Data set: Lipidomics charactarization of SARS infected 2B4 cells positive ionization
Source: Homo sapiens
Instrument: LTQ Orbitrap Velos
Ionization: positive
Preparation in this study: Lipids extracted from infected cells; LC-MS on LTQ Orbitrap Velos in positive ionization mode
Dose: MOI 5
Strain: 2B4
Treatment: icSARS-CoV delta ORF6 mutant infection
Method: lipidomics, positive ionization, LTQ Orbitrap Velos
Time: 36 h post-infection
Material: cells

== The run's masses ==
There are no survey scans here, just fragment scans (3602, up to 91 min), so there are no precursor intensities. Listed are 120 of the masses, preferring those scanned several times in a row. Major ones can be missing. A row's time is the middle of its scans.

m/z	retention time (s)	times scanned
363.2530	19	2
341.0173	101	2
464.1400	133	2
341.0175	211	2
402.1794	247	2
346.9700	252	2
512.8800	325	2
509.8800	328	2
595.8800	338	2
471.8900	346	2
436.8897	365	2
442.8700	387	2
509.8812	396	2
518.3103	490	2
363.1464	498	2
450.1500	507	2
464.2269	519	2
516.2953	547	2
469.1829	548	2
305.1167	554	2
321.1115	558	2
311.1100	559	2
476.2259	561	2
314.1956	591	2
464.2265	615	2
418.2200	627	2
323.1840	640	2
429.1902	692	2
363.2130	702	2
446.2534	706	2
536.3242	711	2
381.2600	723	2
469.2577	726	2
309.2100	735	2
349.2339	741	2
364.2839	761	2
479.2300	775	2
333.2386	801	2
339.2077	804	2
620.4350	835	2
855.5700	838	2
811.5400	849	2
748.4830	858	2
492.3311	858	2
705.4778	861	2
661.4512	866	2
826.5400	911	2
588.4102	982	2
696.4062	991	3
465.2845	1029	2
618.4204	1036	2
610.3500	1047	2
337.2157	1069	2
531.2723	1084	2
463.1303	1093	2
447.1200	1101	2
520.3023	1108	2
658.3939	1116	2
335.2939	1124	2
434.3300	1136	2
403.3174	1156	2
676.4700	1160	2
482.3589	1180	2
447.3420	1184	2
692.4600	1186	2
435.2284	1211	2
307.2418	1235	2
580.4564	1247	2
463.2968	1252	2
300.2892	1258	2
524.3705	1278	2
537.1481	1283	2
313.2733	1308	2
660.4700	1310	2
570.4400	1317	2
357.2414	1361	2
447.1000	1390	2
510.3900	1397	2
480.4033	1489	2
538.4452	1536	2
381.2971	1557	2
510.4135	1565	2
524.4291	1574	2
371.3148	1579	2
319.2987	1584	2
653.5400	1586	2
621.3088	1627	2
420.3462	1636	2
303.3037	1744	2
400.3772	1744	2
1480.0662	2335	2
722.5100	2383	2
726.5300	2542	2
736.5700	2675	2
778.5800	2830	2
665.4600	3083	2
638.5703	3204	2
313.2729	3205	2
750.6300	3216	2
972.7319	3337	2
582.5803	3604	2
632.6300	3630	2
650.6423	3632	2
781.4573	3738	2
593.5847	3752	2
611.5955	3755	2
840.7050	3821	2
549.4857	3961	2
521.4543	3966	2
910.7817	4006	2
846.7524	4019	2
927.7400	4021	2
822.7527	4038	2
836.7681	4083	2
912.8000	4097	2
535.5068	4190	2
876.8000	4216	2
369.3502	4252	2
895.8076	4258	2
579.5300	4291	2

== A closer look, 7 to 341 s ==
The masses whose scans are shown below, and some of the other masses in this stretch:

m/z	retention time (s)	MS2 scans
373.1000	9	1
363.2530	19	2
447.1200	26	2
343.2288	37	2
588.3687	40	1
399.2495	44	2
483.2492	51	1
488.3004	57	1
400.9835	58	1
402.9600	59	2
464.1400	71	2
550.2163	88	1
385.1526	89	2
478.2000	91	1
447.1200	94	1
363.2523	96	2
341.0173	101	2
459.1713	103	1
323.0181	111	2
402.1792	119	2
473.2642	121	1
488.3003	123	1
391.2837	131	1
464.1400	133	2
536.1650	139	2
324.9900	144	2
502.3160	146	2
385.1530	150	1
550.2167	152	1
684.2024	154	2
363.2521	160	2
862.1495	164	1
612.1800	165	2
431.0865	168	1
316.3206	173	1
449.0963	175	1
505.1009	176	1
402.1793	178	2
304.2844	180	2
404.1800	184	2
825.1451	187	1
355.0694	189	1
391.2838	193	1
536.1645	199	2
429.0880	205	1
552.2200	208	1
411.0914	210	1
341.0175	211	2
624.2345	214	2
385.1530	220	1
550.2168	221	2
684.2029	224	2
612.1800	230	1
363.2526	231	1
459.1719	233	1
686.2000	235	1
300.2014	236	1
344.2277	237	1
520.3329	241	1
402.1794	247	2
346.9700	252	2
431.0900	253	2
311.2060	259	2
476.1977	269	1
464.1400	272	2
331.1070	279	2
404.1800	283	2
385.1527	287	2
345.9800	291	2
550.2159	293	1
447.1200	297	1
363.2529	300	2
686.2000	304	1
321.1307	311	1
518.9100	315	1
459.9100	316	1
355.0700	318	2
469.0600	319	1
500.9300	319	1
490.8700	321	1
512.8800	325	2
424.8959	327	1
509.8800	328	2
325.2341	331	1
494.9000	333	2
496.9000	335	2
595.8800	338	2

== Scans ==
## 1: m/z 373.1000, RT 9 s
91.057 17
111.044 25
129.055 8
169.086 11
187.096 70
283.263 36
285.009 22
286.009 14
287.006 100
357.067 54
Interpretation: Small ions: 129.055 C6H9O3+, 111.044 C6H7O2+.

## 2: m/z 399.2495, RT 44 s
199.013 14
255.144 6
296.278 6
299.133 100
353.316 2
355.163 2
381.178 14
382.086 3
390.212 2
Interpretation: Ion formula C18H40O7P+; adduct and structure open. A better scan would help confirm this. Some main peaks are unassigned, so the spectrum may be mixed.

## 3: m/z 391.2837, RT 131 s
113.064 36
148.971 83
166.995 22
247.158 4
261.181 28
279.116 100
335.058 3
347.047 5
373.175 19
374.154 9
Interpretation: Best ion formula, uncertain: C24H39O4+. A better scan would help confirm this. Some main peaks are unassigned, so the spectrum may be mixed.

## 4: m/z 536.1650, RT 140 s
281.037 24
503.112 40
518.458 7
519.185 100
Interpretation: Likely siloxane background ion. A better scan would help confirm this.

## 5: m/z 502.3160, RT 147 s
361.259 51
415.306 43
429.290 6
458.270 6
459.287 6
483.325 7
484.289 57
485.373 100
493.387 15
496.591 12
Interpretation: Best ion formula, uncertain: C29H44NO6+. A better scan would help confirm this. Some main peaks are unassigned, so the spectrum may be mixed.

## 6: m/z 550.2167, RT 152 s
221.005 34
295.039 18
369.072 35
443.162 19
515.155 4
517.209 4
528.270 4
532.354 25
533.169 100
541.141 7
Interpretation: Likely siloxane background ion. A better scan would help confirm this.

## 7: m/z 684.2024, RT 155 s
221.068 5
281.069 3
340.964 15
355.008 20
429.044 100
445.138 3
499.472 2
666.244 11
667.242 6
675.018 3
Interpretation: Likely siloxane background ion. A better scan would help confirm this.

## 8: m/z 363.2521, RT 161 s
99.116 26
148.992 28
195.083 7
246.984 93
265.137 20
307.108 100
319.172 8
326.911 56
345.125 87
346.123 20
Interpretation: Best ion formula, uncertain: C22H35O4+. A better scan would help confirm this. Some main peaks are unassigned, so the spectrum may be mixed.

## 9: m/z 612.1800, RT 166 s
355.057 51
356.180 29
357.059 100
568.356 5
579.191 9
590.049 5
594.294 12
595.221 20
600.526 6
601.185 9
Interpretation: Likely siloxane background ion. A better scan would help confirm this.

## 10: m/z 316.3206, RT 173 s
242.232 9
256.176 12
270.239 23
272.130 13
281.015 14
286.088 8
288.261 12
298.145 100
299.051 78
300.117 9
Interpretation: Best ion formula, uncertain: C19H42NO2+. Some main peaks are unassigned, so the spectrum may be mixed.

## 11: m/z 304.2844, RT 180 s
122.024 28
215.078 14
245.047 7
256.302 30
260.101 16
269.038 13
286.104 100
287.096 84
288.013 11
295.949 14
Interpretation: Ion formula C17H38NO3+; adduct and structure open. A better scan would help confirm this. Some main peaks are unassigned, so the spectrum may be mixed.

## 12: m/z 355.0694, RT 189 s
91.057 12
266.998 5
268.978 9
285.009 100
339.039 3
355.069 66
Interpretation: Likely siloxane background ion.

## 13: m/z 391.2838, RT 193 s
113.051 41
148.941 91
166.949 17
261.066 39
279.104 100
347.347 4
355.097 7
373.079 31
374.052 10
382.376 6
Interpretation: Best ion formula, uncertain: C24H39O4+. A better scan would help confirm this. Some main peaks are unassigned, so the spectrum may be mixed.

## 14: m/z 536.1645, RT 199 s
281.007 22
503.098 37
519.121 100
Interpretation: Likely siloxane background ion. A better scan would help confirm this.

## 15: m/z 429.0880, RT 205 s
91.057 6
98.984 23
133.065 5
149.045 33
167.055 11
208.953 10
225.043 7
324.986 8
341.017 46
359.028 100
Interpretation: Likely siloxane background ion.

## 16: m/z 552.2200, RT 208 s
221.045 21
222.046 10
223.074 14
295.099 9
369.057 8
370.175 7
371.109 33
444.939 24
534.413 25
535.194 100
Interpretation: Precursor loses NH3 to 535.194. Candidate ion formulas, none certain: C28H35NNaO9+ 0.21.

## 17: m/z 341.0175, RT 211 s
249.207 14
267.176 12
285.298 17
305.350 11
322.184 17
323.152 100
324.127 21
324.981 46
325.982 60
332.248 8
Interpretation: Likely inorganic or metal-containing ion. A better scan would help confirm this.

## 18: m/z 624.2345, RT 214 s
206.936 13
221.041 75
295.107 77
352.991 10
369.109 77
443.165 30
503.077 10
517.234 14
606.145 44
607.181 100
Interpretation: Likely siloxane background ion. A better scan would help confirm this.

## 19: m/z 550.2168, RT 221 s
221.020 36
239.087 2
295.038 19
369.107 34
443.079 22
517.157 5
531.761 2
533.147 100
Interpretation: Likely siloxane background ion. A better scan would help confirm this.

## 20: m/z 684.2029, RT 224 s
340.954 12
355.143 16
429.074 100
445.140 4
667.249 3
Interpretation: Likely siloxane background ion. A better scan would help confirm this.

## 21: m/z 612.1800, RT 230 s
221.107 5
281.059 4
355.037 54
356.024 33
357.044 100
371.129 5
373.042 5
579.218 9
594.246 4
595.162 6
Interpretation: Likely siloxane background ion. A better scan would help confirm this.

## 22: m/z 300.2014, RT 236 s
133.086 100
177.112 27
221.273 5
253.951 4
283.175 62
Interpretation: Hexaethylene glycol, OCCOCCOCCOCCOCCOCCO; C12H26O7, [M+NH4]+. No standard was run. Likely class: Organooxygen compounds.
Chance of each structure for C12H26O7 [M+NH4]+: Hexaethylene glycol, OCCOCCOCCOCCOCCOCCO, p=0.98; none of these, p=0.02
Peaks: m/z 133.086 C6H13O3+ from *CCOCCOCCO; m/z 283.175 C12H27O7+

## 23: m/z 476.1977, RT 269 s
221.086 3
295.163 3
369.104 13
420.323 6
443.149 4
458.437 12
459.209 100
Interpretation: Likely siloxane background ion. A better scan would help confirm this.

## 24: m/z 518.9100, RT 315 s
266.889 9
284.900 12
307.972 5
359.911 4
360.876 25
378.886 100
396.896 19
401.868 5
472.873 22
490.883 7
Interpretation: Likely inorganic or metal-containing ion.

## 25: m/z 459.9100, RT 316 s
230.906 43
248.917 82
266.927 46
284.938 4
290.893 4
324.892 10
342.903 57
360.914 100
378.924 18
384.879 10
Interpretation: Likely inorganic or metal-containing ion.

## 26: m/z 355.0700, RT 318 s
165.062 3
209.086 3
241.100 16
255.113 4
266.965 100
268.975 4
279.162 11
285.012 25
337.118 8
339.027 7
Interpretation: Likely siloxane background ion. A better scan would help confirm this.

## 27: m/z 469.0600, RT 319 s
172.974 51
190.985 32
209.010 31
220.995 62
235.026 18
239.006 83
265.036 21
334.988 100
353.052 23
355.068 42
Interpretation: Likely metal adduct ion.

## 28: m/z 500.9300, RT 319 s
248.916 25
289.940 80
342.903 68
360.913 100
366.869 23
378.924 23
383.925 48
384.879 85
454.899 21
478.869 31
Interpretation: Likely inorganic or metal-containing ion.

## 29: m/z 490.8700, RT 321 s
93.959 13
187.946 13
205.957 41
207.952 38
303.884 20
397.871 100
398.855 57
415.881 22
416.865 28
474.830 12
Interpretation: Likely inorganic or metal-containing ion.

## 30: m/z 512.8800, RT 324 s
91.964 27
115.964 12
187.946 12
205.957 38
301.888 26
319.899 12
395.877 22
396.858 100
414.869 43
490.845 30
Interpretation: Likely inorganic or metal-containing ion.

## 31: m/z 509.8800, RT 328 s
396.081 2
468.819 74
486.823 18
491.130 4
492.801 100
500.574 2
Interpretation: Likely inorganic or metal-containing ion.

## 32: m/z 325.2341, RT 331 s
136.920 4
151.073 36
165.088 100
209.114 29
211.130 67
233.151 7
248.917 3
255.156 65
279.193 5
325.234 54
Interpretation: Candidate ion formulas, none certain: C17H34NaO4+ 0.15.

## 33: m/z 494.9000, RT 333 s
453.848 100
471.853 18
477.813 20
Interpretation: Likely inorganic or metal-containing ion. A better scan would help confirm this.

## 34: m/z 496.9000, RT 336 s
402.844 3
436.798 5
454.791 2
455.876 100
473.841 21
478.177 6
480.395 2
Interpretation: Likely inorganic or metal-containing ion. A better scan would help confirm this.

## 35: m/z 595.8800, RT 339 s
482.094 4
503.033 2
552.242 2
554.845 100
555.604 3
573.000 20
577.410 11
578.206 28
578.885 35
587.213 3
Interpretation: Likely inorganic or metal-containing ion. A better scan would help confirm this.

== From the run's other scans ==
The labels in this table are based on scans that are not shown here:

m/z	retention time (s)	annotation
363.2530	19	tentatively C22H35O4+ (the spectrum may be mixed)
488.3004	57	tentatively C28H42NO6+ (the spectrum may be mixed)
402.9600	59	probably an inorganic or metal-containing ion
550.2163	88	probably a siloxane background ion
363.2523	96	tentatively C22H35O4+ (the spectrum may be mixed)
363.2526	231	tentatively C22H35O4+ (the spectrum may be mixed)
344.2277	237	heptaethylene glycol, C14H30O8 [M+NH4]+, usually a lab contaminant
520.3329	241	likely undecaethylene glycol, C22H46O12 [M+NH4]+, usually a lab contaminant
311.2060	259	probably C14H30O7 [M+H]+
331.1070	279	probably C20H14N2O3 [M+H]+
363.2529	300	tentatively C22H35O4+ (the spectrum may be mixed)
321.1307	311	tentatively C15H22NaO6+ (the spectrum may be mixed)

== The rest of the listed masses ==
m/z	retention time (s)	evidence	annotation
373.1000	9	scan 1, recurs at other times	unlabelled (perhaps background, or a peak's tail)
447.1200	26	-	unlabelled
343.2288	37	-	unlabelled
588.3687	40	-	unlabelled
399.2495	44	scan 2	probably C18H40O7P+ (the spectrum may be mixed)
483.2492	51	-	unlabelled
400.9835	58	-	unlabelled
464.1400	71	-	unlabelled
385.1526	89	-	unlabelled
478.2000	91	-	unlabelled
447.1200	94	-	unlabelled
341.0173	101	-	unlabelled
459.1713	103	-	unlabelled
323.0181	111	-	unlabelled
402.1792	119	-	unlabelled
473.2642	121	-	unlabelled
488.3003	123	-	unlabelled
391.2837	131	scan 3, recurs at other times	tentatively C24H39O4+ (the spectrum may be mixed) (perhaps background, or a peak's tail)
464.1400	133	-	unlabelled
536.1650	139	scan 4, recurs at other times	probably a siloxane background ion (perhaps background, or a peak's tail)
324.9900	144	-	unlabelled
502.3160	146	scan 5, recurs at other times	tentatively C29H44NO6+ (the spectrum may be mixed) (perhaps background, or a peak's tail)
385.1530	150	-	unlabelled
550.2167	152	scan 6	probably a siloxane background ion
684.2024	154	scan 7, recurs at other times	probably a siloxane background ion (perhaps background, or a peak's tail)
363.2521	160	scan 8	tentatively C22H35O4+ (the spectrum may be mixed)
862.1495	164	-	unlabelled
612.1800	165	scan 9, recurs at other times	probably a siloxane background ion (perhaps background, or a peak's tail)
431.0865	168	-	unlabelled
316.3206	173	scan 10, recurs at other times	tentatively C19H42NO2+ (the spectrum may be mixed) (perhaps background, or a peak's tail)
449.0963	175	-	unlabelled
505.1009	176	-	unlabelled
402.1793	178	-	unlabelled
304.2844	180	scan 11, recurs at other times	probably C17H38NO3+ (the spectrum may be mixed) (perhaps background, or a peak's tail)
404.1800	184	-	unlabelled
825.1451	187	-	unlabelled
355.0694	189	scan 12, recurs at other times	probably a siloxane background ion (perhaps background, or a peak's tail)
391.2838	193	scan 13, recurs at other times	tentatively C24H39O4+ (the spectrum may be mixed) (perhaps background, or a peak's tail)
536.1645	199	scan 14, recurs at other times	probably a siloxane background ion (perhaps background, or a peak's tail)
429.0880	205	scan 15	probably a siloxane background ion
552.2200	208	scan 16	unlabelled
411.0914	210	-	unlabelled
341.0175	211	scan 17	probably an inorganic or metal-containing ion
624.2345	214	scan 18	probably a siloxane background ion
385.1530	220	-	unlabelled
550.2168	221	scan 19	probably a siloxane background ion
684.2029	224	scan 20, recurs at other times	probably a siloxane background ion (perhaps background, or a peak's tail)
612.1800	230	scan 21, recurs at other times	probably a siloxane background ion (perhaps background, or a peak's tail)
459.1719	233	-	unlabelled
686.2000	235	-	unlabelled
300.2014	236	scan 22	Hexaethylene glycol, C12H26O7 [M+NH4]+, usually a lab contaminant
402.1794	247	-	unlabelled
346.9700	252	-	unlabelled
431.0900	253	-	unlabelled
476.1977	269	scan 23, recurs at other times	probably a siloxane background ion (perhaps background, or a peak's tail)
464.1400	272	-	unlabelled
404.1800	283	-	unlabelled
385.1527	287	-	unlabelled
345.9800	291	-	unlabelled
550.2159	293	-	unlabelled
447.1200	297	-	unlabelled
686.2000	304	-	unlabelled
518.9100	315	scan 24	probably an inorganic or metal-containing ion
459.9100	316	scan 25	probably an inorganic or metal-containing ion
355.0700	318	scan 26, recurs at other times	probably a siloxane background ion (perhaps background, or a peak's tail)
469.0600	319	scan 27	probably a metal adduct ion
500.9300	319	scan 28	probably an inorganic or metal-containing ion
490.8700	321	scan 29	probably an inorganic or metal-containing ion
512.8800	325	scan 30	probably an inorganic or metal-containing ion
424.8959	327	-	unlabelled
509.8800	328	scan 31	probably an inorganic or metal-containing ion
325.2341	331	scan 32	unlabelled
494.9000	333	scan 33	probably an inorganic or metal-containing ion
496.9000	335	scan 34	probably an inorganic or metal-containing ion
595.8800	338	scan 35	probably an inorganic or metal-containing ion